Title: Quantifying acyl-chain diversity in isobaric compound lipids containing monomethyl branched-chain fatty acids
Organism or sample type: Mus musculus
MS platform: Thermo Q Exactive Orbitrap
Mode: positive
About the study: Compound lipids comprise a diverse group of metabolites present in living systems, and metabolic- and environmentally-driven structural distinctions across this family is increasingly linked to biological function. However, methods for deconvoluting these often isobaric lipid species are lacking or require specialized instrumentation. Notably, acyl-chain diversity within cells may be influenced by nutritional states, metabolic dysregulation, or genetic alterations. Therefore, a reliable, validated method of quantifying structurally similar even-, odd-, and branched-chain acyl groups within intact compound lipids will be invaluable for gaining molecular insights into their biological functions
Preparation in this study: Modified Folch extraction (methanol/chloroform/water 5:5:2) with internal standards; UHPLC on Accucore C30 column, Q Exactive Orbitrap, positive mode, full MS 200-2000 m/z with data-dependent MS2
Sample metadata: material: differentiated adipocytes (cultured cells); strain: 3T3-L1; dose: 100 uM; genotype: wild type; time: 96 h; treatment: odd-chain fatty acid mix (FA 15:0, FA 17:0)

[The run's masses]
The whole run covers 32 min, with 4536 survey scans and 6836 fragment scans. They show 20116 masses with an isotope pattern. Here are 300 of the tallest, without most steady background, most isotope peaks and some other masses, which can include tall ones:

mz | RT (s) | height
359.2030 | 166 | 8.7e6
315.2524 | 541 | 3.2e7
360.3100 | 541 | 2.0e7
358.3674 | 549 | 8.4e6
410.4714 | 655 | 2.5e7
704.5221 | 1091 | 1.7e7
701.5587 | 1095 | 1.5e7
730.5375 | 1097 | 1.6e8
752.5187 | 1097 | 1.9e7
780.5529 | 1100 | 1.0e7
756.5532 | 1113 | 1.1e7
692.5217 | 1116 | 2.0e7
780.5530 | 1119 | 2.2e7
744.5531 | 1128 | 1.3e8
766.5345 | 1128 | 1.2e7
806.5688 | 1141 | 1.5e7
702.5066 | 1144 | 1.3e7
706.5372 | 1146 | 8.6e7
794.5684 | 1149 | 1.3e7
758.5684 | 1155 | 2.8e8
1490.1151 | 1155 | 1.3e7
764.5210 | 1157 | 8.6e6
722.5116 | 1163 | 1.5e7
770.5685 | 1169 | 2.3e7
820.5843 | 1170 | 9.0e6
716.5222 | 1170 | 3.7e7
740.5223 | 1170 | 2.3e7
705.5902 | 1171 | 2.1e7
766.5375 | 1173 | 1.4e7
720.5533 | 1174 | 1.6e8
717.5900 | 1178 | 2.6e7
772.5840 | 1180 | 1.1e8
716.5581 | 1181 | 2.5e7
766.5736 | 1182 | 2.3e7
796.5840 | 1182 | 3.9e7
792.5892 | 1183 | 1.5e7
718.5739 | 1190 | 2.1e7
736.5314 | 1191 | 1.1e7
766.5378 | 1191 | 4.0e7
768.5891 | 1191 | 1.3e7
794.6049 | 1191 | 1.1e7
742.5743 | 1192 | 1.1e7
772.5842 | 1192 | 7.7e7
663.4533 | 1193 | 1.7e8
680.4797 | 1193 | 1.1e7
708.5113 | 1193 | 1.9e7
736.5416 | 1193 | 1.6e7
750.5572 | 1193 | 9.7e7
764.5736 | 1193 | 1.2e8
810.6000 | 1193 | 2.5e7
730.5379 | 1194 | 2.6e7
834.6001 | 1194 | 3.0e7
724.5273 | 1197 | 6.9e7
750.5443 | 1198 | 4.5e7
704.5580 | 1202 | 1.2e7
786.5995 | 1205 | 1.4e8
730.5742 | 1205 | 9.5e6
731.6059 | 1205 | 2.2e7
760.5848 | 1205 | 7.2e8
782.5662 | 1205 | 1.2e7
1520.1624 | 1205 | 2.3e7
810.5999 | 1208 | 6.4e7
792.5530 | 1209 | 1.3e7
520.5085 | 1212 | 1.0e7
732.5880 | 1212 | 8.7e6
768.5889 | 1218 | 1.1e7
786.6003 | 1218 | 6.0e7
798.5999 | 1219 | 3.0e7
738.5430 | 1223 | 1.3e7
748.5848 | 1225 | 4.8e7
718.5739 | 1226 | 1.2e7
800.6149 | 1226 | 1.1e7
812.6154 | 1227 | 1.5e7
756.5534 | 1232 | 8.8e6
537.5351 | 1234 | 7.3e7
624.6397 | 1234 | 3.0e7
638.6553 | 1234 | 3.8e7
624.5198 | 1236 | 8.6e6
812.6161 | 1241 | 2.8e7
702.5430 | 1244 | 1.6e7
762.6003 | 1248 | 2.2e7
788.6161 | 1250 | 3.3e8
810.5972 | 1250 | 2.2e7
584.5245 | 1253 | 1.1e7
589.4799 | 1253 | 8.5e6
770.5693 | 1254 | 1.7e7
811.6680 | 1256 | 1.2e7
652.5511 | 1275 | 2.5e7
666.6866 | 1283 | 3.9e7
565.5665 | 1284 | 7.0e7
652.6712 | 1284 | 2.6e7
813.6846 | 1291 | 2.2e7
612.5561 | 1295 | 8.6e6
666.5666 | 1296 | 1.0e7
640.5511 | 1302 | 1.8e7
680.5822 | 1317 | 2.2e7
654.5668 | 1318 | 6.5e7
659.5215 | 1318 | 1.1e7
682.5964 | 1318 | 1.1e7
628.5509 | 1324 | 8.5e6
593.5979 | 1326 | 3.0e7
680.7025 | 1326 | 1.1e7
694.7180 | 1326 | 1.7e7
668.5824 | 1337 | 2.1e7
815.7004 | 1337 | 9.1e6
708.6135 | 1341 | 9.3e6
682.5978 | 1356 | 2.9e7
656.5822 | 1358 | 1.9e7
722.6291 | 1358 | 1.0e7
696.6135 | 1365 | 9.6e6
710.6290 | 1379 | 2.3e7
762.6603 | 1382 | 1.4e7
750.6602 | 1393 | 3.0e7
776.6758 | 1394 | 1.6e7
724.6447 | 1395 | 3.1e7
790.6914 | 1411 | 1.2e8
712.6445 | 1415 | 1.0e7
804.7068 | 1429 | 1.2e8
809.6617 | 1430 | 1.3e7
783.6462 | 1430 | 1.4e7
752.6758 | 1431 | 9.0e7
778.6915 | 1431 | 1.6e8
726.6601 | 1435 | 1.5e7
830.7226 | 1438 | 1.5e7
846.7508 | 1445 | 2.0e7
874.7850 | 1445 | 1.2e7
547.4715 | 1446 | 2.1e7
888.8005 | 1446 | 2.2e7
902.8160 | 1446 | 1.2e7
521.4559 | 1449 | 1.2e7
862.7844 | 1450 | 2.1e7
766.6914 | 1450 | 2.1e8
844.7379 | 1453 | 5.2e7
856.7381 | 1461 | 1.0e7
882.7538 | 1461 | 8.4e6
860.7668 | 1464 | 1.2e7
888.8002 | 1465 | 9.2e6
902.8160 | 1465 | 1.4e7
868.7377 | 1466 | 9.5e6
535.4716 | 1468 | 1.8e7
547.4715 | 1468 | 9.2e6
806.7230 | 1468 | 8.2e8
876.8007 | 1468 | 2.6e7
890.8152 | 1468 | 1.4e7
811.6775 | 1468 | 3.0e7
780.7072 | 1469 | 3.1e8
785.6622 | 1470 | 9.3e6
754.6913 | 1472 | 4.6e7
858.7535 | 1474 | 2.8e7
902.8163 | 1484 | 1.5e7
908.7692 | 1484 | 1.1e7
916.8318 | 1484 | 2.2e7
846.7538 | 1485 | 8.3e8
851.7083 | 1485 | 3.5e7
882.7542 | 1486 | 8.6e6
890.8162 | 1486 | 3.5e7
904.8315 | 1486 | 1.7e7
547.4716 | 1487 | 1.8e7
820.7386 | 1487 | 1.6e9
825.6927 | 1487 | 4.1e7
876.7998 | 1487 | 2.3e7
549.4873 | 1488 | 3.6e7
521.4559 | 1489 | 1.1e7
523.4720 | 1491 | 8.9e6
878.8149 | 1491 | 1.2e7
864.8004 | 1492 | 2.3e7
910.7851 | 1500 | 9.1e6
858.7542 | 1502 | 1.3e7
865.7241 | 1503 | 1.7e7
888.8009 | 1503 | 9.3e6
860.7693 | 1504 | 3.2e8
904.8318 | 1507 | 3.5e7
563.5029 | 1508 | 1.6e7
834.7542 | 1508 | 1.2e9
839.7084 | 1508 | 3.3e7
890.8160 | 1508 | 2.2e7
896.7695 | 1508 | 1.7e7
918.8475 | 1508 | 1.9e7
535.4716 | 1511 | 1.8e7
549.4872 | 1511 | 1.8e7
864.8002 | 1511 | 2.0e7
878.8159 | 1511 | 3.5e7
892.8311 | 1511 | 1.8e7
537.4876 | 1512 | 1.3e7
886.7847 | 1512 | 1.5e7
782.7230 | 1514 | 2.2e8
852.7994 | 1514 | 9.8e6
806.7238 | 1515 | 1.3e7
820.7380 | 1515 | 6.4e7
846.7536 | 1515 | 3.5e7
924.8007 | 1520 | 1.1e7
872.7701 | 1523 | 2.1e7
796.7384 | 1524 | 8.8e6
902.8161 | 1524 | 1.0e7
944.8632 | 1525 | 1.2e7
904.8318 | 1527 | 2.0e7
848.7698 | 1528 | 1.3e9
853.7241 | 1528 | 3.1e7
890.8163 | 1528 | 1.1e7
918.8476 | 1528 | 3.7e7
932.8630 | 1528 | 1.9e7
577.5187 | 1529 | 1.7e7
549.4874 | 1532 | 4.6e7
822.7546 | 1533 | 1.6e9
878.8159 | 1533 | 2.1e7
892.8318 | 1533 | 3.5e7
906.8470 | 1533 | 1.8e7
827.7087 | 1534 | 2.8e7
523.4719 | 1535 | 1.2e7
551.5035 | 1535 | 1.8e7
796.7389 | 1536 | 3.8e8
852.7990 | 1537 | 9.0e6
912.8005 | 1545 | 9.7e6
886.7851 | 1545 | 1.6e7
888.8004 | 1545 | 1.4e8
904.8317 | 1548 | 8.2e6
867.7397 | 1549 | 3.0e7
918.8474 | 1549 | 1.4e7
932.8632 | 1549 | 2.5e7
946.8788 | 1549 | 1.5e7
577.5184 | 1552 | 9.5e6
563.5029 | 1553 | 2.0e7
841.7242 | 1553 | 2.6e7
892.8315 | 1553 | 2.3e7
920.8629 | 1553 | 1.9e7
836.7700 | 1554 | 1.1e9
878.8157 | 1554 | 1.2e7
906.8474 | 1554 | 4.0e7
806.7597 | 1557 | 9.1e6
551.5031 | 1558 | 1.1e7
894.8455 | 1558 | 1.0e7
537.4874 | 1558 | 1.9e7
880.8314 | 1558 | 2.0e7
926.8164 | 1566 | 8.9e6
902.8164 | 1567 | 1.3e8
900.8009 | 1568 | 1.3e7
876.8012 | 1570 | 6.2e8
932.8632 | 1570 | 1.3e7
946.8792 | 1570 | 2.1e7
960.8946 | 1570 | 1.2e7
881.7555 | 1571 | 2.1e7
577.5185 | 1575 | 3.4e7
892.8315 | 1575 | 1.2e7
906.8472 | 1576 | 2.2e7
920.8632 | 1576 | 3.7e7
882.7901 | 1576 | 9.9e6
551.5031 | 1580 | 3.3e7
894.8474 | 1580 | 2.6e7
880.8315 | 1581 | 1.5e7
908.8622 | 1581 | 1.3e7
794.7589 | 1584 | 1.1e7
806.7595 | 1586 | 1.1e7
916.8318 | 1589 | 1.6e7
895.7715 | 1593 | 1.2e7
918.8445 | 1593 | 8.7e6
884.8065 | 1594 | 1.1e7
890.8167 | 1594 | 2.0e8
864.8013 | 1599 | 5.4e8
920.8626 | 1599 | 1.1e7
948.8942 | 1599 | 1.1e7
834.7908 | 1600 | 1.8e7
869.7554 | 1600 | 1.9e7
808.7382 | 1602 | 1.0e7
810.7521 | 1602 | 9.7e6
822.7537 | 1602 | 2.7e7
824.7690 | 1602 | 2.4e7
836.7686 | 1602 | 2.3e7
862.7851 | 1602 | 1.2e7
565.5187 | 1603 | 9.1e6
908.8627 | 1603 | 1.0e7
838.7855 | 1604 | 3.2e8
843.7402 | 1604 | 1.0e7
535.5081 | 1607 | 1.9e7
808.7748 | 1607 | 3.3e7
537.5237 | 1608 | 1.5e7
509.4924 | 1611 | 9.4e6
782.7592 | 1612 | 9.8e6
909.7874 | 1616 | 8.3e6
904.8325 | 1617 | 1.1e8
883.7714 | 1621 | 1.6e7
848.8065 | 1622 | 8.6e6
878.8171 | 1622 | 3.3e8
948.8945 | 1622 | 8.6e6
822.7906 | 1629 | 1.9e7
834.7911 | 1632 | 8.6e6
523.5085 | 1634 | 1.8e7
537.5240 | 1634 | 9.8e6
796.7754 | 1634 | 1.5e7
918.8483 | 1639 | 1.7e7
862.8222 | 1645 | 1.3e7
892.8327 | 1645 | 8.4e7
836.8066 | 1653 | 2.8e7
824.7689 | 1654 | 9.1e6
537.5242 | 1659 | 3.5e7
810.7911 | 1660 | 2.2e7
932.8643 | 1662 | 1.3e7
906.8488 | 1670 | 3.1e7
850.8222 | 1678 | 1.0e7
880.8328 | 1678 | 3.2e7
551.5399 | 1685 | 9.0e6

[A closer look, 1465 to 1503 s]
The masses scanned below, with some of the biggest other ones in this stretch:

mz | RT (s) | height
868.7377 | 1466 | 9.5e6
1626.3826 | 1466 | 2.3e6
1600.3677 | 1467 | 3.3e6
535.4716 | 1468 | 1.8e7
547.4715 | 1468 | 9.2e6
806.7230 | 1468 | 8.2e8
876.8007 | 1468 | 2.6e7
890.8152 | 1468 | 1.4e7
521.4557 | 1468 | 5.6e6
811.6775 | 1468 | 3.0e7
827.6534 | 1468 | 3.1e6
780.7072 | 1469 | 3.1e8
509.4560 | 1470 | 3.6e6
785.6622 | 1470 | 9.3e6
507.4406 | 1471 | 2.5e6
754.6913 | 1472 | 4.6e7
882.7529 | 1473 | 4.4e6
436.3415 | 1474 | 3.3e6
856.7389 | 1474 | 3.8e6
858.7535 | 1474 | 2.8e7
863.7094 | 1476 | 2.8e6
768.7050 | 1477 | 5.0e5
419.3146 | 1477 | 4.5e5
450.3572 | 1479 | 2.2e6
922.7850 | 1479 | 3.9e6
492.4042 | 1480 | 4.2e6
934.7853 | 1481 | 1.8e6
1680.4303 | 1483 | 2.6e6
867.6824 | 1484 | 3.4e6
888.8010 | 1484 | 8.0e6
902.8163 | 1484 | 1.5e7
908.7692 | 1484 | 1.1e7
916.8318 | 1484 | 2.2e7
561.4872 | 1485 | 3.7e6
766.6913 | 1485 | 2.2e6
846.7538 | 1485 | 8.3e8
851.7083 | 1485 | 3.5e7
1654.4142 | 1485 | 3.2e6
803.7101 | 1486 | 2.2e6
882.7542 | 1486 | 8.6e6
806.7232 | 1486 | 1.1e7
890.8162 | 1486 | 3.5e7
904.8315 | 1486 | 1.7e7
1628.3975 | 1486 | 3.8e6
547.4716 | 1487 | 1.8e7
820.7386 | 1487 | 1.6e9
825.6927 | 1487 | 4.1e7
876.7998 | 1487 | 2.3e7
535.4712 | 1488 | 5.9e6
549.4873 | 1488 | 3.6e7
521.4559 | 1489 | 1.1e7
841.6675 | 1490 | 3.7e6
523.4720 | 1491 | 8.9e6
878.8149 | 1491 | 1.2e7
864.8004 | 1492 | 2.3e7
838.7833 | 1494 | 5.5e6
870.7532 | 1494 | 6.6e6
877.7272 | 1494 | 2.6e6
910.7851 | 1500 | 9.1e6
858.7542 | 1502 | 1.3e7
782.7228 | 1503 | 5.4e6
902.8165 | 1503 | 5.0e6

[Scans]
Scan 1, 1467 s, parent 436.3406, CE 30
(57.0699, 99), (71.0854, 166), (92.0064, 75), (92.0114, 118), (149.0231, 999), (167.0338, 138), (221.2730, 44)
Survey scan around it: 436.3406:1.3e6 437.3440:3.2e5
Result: C26H46NO4+; most likely C26H42O4 as [M+NH4]+. No structure assigned. Class: Benzene and substituted derivatives.
Peak assignments:
  57.0699: C4H9+
  71.0854: C5H11+
  149.0231: C8H5O3+
  167.0338: C8H7O4+
Possible structures for C26H42O4 [M+NH4]+ (probability):
  Dinonyl phthalate, CCCCCCCCCOC(=O)c1ccccc1C(=O)OCCCCCCCCC: 0.11
  Octyl decyl phthalate, CCCCCCCCCCOC(=O)c1ccccc1C(=O)OCCCCCCCC: 0.05
  1-O-heptyl 2-O-undecyl benzene-1,2-dicarboxylate, CCCCCCCCCCCOC(=O)c1ccccc1C(=O)OCCCCCCC: 0.04
  bis(2-ethylheptyl) benzene-1,2-dicarboxylate, CCCCCC(CC)COC(=O)c1ccccc1C(=O)OCC(CC)CCCCC: 0.03
  none of these: 0.77

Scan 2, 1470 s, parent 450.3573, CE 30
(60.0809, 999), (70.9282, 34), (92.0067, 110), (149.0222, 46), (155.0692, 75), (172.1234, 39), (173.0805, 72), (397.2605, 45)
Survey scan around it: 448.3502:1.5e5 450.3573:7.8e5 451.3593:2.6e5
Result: Ion formula C27H48NO4+; adduct and structure open. This scan alone may not settle the call.
Peak assignments:
  60.0809: C3H10N+
  149.0222: C8H5O3+
  155.0692: C8H11O3+
  173.0805: C8H13O4+

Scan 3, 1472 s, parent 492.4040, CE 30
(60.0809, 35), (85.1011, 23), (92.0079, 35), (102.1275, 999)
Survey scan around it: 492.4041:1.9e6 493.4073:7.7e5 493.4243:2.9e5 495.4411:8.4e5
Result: Tentative composition C30H54NO4+.

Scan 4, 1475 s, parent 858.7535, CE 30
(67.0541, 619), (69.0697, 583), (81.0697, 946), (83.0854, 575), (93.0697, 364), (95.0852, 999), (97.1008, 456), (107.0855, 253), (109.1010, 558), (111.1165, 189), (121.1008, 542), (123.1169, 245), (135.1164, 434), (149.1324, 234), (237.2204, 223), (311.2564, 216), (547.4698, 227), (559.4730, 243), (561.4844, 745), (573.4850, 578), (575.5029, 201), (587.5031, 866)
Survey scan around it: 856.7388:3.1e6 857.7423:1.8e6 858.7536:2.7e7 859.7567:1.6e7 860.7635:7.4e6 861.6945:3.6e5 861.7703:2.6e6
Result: Lipid: TG 51:4 (C54H96O6, [M+NH4]+).
Peak assignments:
  67.0541: C5H7+
  69.0697: C5H9+
  81.0697: C6H9+
  83.0854: C6H11+
  93.0697: C7H9+
  95.0852: C7H11+
  97.1008: C7H13+
  107.0855: C8H11+
  109.1010: C8H13+
  111.1165: C8H15+
  121.1008: C9H13+
  123.1169: C9H15+
  135.1164: C10H15+
  149.1324: C11H17+
  237.2204: C16H29O+
  311.2564: C19H35O3+
  547.4698: C35H63O4+
  573.4850: C37H65O4+
  575.5029: C37H67O4+
  587.5031: C38H67O4+

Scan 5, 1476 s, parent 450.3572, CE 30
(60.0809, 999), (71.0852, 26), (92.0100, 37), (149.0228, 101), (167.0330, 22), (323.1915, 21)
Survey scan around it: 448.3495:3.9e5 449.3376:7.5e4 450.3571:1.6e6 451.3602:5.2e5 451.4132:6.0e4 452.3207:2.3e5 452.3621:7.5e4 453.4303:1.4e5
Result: Ion formula C27H48NO4+; adduct and structure open.
Peak assignments:
  60.0809: C3H10N+
  149.0228: C8H5O3+

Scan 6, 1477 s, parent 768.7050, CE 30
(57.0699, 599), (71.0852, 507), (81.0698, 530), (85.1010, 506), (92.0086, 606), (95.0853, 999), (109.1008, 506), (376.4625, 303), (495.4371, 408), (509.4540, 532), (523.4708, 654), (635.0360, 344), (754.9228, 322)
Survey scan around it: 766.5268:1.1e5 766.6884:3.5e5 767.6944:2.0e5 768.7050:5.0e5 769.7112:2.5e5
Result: triacylglycerol; TG 44:0; C47H90O6; [M+NH4]+.
Peak assignments:
  57.0699: C4H9+
  71.0852: C5H11+
  81.0698: C6H9+
  85.1010: C6H13+
  95.0853: C7H11+
  109.1008: C8H13+
  509.4540: C32H61O4+
  523.4708: C33H63O4+

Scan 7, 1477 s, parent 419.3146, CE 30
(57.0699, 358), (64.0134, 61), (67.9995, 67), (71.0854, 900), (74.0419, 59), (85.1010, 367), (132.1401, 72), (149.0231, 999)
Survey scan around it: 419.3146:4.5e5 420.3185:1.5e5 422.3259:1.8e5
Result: C26H43O4+; most likely C26H42O4 as [M+H]+. No structure assigned. Class: Benzene and substituted derivatives.
Peak assignments:
  57.0699: C4H9+
  71.0854: C5H11+
  85.1010: C6H13+
  149.0231: C8H5O3+

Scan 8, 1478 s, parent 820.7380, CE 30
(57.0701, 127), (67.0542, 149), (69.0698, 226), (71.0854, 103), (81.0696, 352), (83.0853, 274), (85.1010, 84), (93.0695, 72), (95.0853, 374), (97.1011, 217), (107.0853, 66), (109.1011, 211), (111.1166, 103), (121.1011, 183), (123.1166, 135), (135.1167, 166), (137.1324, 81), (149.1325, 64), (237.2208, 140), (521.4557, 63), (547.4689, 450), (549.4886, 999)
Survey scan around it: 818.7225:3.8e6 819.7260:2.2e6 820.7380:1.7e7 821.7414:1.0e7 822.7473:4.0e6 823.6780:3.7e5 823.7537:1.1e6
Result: [M+NH4]+ of TG 48:2, C51H94O6 (rule-based lipid annotation).
Peak assignments:
  57.0701: C4H9+
  67.0542: C5H7+
  69.0698: C5H9+
  71.0854: C5H11+
  81.0696: C6H9+
  83.0853: C6H11+
  85.1010: C6H13+
  93.0695: C7H9+
  95.0853: C7H11+
  97.1011: C7H13+
  107.0853: C8H11+
  109.1011: C8H13+
  111.1166: C8H15+
  121.1011: C9H13+
  123.1166: C9H15+
  135.1167: C10H15+
  137.1324: C10H17+
  149.1325: C11H17+
  237.2208: C16H29O+
  521.4557: C33H61O4+
  547.4689: C35H63O4+

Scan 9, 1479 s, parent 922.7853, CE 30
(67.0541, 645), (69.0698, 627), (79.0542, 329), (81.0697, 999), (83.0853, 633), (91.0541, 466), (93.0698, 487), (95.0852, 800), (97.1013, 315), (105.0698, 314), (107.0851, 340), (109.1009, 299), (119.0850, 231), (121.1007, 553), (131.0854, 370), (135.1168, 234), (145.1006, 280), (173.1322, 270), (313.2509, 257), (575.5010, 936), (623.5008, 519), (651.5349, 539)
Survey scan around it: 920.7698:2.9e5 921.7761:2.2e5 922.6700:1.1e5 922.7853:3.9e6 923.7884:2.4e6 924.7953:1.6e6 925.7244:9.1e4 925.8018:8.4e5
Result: [M+NH4]+ of TG 56:7, C59H100O6 (rule-based lipid annotation).
Peak assignments:
  67.0541: C5H7+
  69.0698: C5H9+
  79.0542: C6H7+
  81.0697: C6H9+
  83.0853: C6H11+
  91.0541: C7H7+
  93.0698: C7H9+
  95.0852: C7H11+
  97.1013: C7H13+
  105.0698: C8H9+
  107.0851: C8H11+
  109.1009: C8H13+
  119.0850: C9H11+
  121.1007: C9H13+
  131.0854: C10H11+
  135.1168: C10H15+
  145.1006: C11H13+
  173.1322: C13H17+
  313.2509: C22H33O+
  575.5010: C37H67O4+
  623.5008: C41H67O4+
  651.5349: C43H71O4+

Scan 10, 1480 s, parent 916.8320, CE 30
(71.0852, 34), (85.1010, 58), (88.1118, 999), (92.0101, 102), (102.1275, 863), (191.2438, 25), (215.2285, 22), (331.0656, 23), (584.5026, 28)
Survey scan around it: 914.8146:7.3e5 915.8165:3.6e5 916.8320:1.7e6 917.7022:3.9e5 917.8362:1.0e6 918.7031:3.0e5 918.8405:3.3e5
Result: Ion formula C58H110NO6+; adduct and structure open. Class: Glycerolipids.
Peak assignments:
  85.1010: C6H13+

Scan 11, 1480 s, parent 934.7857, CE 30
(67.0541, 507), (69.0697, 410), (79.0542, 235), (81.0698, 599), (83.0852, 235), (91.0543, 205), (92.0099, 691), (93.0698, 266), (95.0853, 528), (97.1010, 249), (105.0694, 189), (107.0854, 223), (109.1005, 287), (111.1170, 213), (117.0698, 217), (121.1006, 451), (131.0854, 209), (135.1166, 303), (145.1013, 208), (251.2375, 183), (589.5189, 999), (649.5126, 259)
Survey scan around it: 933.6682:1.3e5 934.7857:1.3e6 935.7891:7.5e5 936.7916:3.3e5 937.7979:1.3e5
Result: C60H104NO6+; most likely C60H100O6 as [M+NH4]+. No structure assigned. Class: Glycerolipids.
Peak assignments:
  67.0541: C5H7+
  69.0697: C5H9+
  79.0542: C6H7+
  81.0698: C6H9+
  83.0852: C6H11+
  91.0543: C7H7+
  93.0698: C7H9+
  95.0853: C7H11+
  97.1010: C7H13+
  105.0694: C8H9+
  107.0854: C8H11+
  109.1005: C8H13+
  111.1170: C8H15+
  117.0698: C9H9+
  121.1006: C9H13+
  131.0854: C10H11+
  135.1166: C10H15+
  145.1013: C11H13+
  589.5189: C38H69O4+

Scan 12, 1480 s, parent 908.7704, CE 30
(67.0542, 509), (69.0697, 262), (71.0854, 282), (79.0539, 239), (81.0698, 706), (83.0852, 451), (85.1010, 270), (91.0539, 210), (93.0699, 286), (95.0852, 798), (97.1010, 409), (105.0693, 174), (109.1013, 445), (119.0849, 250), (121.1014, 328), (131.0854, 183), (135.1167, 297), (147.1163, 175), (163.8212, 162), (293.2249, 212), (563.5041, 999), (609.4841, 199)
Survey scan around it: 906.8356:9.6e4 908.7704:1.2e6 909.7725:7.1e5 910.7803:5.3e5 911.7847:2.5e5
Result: Ion formula C58H102NO6+; adduct and structure open. Class: Glycerolipids.
Peak assignments:
  67.0542: C5H7+
  69.0697: C5H9+
  71.0854: C5H11+
  79.0539: C6H7+
  81.0698: C6H9+
  83.0852: C6H11+
  85.1010: C6H13+
  91.0539: C7H7+
  93.0699: C7H9+
  95.0852: C7H11+
  97.1010: C7H13+
  105.0693: C8H9+
  109.1013: C8H13+
  119.0849: C9H11+
  121.1014: C9H13+
  131.0854: C10H11+
  135.1167: C10H15+
  147.1163: C11H15+
  293.2249: C22H29+

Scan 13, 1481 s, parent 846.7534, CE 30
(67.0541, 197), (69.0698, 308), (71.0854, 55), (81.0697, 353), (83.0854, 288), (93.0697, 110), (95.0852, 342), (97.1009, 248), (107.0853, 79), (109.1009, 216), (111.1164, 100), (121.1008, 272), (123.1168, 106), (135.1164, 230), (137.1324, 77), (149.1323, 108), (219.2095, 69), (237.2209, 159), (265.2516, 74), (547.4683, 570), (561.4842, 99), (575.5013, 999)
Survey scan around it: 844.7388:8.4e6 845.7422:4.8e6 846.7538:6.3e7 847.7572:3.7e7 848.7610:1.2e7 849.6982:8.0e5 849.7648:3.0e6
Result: [M+NH4]+ of TG 50:3, C53H96O6 (rule-based lipid annotation).
Peak assignments:
  67.0541: C5H7+
  69.0698: C5H9+
  71.0854: C5H11+
  81.0697: C6H9+
  83.0854: C6H11+
  93.0697: C7H9+
  95.0852: C7H11+
  97.1009: C7H13+
  107.0853: C8H11+
  109.1009: C8H13+
  111.1164: C8H15+
  121.1008: C9H13+
  123.1168: C9H15+
  135.1164: C10H15+
  137.1324: C10H17+
  149.1323: C11H17+
  219.2095: C16H27+
  237.2209: C16H29O+
  265.2516: C18H33O+
  575.5013: C37H67O4+

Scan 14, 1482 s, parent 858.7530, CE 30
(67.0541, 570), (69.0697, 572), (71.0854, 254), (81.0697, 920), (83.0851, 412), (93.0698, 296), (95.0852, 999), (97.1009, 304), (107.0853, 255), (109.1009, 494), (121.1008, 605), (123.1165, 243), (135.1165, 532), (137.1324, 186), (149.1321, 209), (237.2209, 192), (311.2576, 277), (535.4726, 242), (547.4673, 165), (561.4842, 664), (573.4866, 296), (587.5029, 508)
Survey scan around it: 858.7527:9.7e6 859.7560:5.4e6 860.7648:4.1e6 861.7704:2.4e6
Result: [M+NH4]+ of TG 51:4, C54H96O6 (rule-based lipid annotation). Sum composition; the individual chains are not resolved.
Peak assignments:
  67.0541: C5H7+
  69.0697: C5H9+
  71.0854: C5H11+
  81.0697: C6H9+
  83.0851: C6H11+
  93.0698: C7H9+
  95.0852: C7H11+
  97.1009: C7H13+
  107.0853: C8H11+
  109.1009: C8H13+
  121.1008: C9H13+
  123.1165: C9H15+
  135.1165: C10H15+
  137.1324: C10H17+
  149.1321: C11H17+
  237.2209: C16H29O+
  311.2576: C19H35O3+
  535.4726: C34H63O4+
  573.4866: C37H65O4+
  587.5029: C38H67O4+

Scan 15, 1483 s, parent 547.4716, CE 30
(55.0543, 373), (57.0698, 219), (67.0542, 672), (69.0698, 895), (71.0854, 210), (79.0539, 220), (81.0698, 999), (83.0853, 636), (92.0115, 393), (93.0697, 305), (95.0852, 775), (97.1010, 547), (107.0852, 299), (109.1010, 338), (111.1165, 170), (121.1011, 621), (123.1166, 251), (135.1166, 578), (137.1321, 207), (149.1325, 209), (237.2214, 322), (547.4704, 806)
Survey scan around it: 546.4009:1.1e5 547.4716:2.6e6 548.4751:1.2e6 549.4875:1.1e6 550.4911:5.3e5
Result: Ion formula C35H63O4+; adduct and structure open. Class: Glycerolipids.
Peak assignments:
  55.0543: C4H7+
  57.0698: C4H9+
  67.0542: C5H7+
  69.0698: C5H9+
  71.0854: C5H11+
  79.0539: C6H7+
  81.0698: C6H9+
  83.0853: C6H11+
  93.0697: C7H9+
  95.0852: C7H11+
  97.1010: C7H13+
  107.0852: C8H11+
  109.1010: C8H13+
  111.1165: C8H15+
  121.1011: C9H13+
  123.1166: C9H15+
  135.1166: C10H15+
  137.1321: C10H17+
  149.1325: C11H17+
  237.2214: C16H29O+
  547.4704: C35H63O4+ (precursor)

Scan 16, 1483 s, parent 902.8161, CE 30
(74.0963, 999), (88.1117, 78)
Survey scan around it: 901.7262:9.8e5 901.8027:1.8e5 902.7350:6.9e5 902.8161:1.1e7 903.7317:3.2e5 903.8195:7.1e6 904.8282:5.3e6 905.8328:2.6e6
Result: Ion formula C57H108NO6+; adduct and structure open. Class: Glycerolipids.

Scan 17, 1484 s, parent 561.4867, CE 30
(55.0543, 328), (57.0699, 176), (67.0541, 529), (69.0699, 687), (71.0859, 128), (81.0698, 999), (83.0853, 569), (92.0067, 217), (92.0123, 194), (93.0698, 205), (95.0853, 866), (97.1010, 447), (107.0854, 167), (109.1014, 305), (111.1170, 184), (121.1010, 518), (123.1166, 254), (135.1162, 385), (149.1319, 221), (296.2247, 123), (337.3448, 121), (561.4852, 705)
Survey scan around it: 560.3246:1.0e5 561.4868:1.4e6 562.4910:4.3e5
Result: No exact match. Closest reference: DG 34:1 ([M+H-H2O]+ 577.5190), shifted by -16.0313 (-CH4). That gives C36H65O4+. The formula is firmer than the structure.
Peak assignments:
  55.0543: C4H7+
  57.0699: C4H9+
  67.0541: C5H7+
  69.0699: C5H9+
  71.0859: C5H11+
  81.0698: C6H9+
  83.0853: C6H11+
  93.0698: C7H9+
  95.0853: C7H11+
  97.1010: C7H13+
  107.0854: C8H11+
  109.1014: C8H13+
  111.1170: C8H15+
  121.1010: C9H13+
  123.1166: C9H15+
  135.1162: C10H15+
  149.1319: C11H17+
  561.4852: C36H65O4+ (precursor)

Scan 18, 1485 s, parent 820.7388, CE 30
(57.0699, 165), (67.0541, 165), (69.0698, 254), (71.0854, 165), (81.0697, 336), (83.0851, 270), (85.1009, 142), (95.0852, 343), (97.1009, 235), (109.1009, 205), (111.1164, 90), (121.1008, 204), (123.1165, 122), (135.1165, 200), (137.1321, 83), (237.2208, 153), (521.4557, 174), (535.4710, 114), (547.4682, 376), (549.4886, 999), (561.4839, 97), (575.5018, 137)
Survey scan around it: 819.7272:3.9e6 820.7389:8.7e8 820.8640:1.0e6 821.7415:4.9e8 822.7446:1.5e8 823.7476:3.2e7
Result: [M+NH4]+ of TG 48:2, C51H94O6 (rule-based lipid annotation).
Peak assignments:
  57.0699: C4H9+
  67.0541: C5H7+
  69.0698: C5H9+
  71.0854: C5H11+
  81.0697: C6H9+
  83.0851: C6H11+
  85.1009: C6H13+
  95.0852: C7H11+
  97.1009: C7H13+
  109.1009: C8H13+
  111.1164: C8H15+
  121.1008: C9H13+
  123.1165: C9H15+
  135.1165: C10H15+
  137.1321: C10H17+
  237.2208: C16H29O+
  521.4557: C33H61O4+
  535.4710: C34H63O4+
  575.5018: C37H67O4+

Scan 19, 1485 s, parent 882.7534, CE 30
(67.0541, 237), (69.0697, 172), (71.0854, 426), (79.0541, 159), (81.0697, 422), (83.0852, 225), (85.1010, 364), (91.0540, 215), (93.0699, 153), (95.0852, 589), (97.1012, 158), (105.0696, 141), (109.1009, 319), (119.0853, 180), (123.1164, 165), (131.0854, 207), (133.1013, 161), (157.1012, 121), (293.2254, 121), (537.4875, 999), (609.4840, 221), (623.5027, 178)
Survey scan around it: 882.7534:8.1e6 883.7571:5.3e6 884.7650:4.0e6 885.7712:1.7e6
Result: Lipid: TG 53:6 (C56H96O6, [M+NH4]+). Only the total of carbons and double bonds is known.
Peak assignments:
  67.0541: C5H7+
  69.0697: C5H9+
  71.0854: C5H11+
  79.0541: C6H7+
  81.0697: C6H9+
  83.0852: C6H11+
  85.1010: C6H13+
  91.0540: C7H7+
  93.0699: C7H9+
  95.0852: C7H11+
  97.1012: C7H13+
  105.0696: C8H9+
  109.1009: C8H13+
  119.0853: C9H11+
  123.1164: C9H15+
  131.0854: C10H11+
  133.1013: C10H13+
  157.1012: C12H13+
  293.2254: C22H29+
  537.4875: C34H65O4+
  623.5027: C41H67O4+

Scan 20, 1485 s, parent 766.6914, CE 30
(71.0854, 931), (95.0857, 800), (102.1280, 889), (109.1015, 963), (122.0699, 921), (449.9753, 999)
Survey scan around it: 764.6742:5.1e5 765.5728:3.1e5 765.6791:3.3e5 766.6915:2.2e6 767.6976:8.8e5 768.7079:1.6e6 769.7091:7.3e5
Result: Tentative composition C47H92NO6+. This scan alone may not settle the call.
Peak assignments:
  71.0854: C5H11+
  95.0857: C7H11+
  109.1015: C8H13+

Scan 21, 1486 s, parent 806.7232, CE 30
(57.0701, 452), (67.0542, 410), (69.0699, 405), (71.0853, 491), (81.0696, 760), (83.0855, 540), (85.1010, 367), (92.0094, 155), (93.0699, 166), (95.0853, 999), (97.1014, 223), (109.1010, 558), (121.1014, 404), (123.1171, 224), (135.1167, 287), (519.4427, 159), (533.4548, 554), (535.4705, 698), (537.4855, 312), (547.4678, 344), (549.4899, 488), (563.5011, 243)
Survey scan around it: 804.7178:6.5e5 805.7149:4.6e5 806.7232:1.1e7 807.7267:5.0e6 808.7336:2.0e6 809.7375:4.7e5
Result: [M+NH4]+ of TG 47:2, C50H92O6 (rule-based lipid annotation). Only the total of carbons and double bonds is known.
Peak assignments:
  57.0701: C4H9+
  67.0542: C5H7+
  69.0699: C5H9+
  71.0853: C5H11+
  81.0696: C6H9+
  83.0855: C6H11+
  85.1010: C6H13+
  93.0699: C7H9+
  95.0853: C7H11+
  97.1014: C7H13+
  109.1010: C8H13+
  121.1014: C9H13+
  123.1171: C9H15+
  135.1167: C10H15+
  533.4548: C34H61O4+
  535.4705: C34H63O4+
  537.4855: C34H65O4+
  563.5011: C36H67O4+

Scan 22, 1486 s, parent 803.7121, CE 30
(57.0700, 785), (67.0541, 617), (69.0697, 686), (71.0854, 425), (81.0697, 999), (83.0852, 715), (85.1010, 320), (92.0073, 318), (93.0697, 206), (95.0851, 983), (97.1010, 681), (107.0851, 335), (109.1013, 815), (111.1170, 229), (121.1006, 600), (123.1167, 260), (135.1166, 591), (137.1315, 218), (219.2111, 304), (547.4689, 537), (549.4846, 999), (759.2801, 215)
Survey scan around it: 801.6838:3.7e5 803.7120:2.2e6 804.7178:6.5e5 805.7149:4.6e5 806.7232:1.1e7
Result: Elutes with scan 8, and together they fit one molecule, C51H94O6, as [M+NH4]+ there and [M+H]+ here. So this ion is probably C51H95O6+.
Peak assignments:
  57.0700: C4H9+
  67.0541: C5H7+
  69.0697: C5H9+
  71.0854: C5H11+
  81.0697: C6H9+
  83.0852: C6H11+
  85.1010: C6H13+
  93.0697: C7H9+
  95.0851: C7H11+
  97.1010: C7H13+
  107.0851: C8H11+
  109.1013: C8H13+
  111.1170: C8H15+
  121.1006: C9H13+
  123.1167: C9H15+
  135.1166: C10H15+
  137.1315: C10H17+
  219.2111: C16H27+
  547.4689: C35H63O4+
  549.4846: C35H65O4+

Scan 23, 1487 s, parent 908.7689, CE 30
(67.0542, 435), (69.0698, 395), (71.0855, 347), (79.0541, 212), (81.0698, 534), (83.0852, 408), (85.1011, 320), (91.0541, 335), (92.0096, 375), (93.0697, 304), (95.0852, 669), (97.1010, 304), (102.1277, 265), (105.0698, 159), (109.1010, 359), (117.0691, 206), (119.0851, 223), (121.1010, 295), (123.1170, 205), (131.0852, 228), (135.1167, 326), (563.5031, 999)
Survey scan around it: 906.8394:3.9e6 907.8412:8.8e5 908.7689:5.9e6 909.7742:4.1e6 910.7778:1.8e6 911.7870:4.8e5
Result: Ion formula C58H102NO6+; adduct and structure open. Class: Glycerolipids.
Peak assignments:
  67.0542: C5H7+
  69.0698: C5H9+
  71.0855: C5H11+
  79.0541: C6H7+
  81.0698: C6H9+
  83.0852: C6H11+
  85.1011: C6H13+
  91.0541: C7H7+
  93.0697: C7H9+
  95.0852: C7H11+
  97.1010: C7H13+
  105.0698: C8H9+
  109.1010: C8H13+
  117.0691: C9H9+
  119.0851: C9H11+
  121.1010: C9H13+
  123.1170: C9H15+
  131.0852: C10H11+
  135.1167: C10H15+
  563.5031: C36H67O4+

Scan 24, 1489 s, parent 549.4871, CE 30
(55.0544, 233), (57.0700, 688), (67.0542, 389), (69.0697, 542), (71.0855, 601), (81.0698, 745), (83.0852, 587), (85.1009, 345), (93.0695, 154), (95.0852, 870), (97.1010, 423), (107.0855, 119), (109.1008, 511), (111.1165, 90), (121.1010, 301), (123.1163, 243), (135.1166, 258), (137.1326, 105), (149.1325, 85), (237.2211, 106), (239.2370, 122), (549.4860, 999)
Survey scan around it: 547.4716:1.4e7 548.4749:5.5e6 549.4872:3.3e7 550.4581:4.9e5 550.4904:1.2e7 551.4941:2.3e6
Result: Ion formula C35H65O4+; adduct and structure open. Class: Glycerolipids.
Peak assignments:
  55.0544: C4H7+
  57.0700: C4H9+
  67.0542: C5H7+
  69.0697: C5H9+
  71.0855: C5H11+
  81.0698: C6H9+
  83.0852: C6H11+
  85.1009: C6H13+
  93.0695: C7H9+
  95.0852: C7H11+
  97.1010: C7H13+
  107.0855: C8H11+
  109.1008: C8H13+
  111.1165: C8H15+
  121.1010: C9H13+
  123.1163: C9H15+
  135.1166: C10H15+
  137.1326: C10H17+
  149.1325: C11H17+
  237.2211: C16H29O+
  239.2370: C16H31O+
  549.4860: C35H65O4+ (precursor)

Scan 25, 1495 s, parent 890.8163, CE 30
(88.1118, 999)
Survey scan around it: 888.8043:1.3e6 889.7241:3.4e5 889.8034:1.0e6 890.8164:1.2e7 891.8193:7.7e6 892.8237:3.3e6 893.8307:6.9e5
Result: Tentative composition C56H108NO6+.

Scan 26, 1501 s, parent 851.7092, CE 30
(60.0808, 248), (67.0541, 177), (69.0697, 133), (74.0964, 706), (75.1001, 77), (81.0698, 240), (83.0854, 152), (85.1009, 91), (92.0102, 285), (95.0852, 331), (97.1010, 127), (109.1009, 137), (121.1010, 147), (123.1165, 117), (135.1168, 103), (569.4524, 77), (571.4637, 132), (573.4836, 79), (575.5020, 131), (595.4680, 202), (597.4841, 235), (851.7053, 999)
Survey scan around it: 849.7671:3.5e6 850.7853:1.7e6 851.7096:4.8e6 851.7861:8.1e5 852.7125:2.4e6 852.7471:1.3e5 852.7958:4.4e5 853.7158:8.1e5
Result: This mass peaks at the same time as that of scan 13, and together they fit one molecule, C53H96O6, as [M+NH4]+ there and [M+Na]+ here. The ion is then C53H96NaO6+.
Peak assignments:
  67.0541: C5H7+
  69.0697: C5H9+
  81.0698: C6H9+
  83.0854: C6H11+
  85.1009: C6H13+
  95.0852: C7H11+
  97.1010: C7H13+
  109.1009: C8H13+
  121.1010: C9H13+
  123.1165: C9H15+
  135.1168: C10H15+
  569.4524: C35H62NaO4+
  573.4836: C35H66NaO4+
  575.5020: C37H67O4+
  595.4680: C37H64NaO4+
  597.4841: C37H66NaO4+
  851.7053: C53H96NaO6+ (precursor)

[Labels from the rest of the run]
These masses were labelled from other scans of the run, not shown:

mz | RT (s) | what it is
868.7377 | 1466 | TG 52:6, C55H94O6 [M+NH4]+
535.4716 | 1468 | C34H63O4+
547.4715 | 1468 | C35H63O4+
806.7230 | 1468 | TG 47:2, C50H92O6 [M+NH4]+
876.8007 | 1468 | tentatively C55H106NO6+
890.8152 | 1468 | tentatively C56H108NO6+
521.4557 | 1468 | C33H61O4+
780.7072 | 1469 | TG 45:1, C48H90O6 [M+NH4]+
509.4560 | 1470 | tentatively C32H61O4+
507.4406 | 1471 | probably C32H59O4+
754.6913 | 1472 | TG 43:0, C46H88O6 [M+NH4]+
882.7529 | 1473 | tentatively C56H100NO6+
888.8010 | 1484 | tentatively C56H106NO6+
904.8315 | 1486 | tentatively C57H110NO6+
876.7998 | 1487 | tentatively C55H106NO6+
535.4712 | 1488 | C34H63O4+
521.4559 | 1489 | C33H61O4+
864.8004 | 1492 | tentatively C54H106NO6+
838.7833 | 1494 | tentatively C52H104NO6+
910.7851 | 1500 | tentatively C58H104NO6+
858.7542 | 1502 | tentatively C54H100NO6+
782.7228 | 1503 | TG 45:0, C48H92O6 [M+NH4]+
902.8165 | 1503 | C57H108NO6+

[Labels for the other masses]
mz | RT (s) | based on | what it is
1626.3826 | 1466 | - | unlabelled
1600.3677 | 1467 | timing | probably [2M+Na]+ of the molecule that gives 806.7230 (TG 47:2)
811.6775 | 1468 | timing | probably [M+Na]+ of the molecule that gives 806.7230 (TG 47:2)
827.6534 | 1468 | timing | probably [M+K]+ of the molecule that gives 806.7230 (TG 47:2)
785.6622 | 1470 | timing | probably [M+Na]+ of the molecule that gives 780.7072 (TG 45:1)
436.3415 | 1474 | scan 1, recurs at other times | probably C26H42O4 [M+NH4]+ (perhaps background, or a peak's tail)
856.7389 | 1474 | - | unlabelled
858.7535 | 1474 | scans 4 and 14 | TG 51:4, C54H96O6 [M+NH4]+
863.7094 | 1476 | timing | probably [M+Na]+ of the molecule that gives 858.7535 (TG 51:4)
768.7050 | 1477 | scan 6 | TG 44:0, C47H90O6 [M+NH4]+
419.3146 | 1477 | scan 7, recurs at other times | probably C26H42O4 [M+H]+ (perhaps background, or a peak's tail)
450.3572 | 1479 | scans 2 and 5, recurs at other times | probably C27H48NO4+ (perhaps background, or a peak's tail)
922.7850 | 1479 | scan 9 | TG 56:7, C59H100O6 [M+NH4]+
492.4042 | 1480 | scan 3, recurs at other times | tentatively C30H54NO4+ (perhaps background, or a peak's tail)
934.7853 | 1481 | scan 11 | probably C60H100O6 [M+NH4]+
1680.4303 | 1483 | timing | probably [2M+Na]+ of the molecule that gives 846.7538 (TG 50:3)
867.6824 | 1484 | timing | probably [M+K]+ of the molecule that gives 846.7538 (TG 50:3)
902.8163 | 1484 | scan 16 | C57H108NO6+
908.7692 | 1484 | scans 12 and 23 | C58H102NO6+
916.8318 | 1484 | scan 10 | C58H110NO6+
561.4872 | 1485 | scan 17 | C36H65O4+
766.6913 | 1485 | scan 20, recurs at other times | tentatively C47H92NO6+ (perhaps background, or a peak's tail)
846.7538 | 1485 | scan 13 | TG 50:3, C53H96O6 [M+NH4]+
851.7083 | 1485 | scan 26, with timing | probably [M+Na]+ of the molecule that gives 846.7538 (TG 50:3)
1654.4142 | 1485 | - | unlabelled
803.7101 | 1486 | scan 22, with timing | probably [M+H]+ of the molecule that gives 820.7386 (TG 48:2)
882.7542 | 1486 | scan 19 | TG 53:6, C56H96O6 [M+NH4]+
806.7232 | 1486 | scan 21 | TG 47:2, C50H92O6 [M+NH4]+
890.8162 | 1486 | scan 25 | tentatively C56H108NO6+
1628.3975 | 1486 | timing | probably [2M+Na]+ of the molecule that gives 820.7386 (TG 48:2)
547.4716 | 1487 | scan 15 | C35H63O4+
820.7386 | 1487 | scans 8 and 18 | TG 48:2, C51H94O6 [M+NH4]+
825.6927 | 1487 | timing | probably [M+Na]+ of the molecule that gives 820.7386 (TG 48:2)
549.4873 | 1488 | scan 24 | C35H65O4+
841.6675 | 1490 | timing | probably [M+K]+ of the molecule that gives 820.7386 (TG 48:2)
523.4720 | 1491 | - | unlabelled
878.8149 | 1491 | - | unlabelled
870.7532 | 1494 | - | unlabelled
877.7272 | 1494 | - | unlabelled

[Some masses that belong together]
- At 1468 s, 4 masses probably come from one molecule, TG 47:2 (C50H92O6): 806.7230 [M+NH4]+, 811.6775 [M+Na]+, 827.6534 [M+K]+ and 1600.3677 [2M+Na]+.
- At 1469 s, 2 masses probably come from one molecule, TG 45:1 (C48H90O6): 780.7072 [M+NH4]+ and 785.6622 [M+Na]+.
- At 1474 s, 2 masses probably come from one molecule, TG 51:4 (C54H96O6): 858.7535 [M+NH4]+ and 863.7094 [M+Na]+.
- At 1485 s, 4 masses probably come from one molecule, TG 50:3 (C53H96O6): 846.7538 [M+NH4]+, 851.7083 [M+Na]+, 867.6824 [M+K]+ and 1680.4303 [2M+Na]+.
- At 1487 s, 5 masses probably come from one molecule, TG 48:2 (C51H94O6): 820.7386 [M+NH4]+, 803.7101 [M+H]+, 825.6927 [M+Na]+, 841.6675 [M+K]+ and 1628.3975 [2M+Na]+.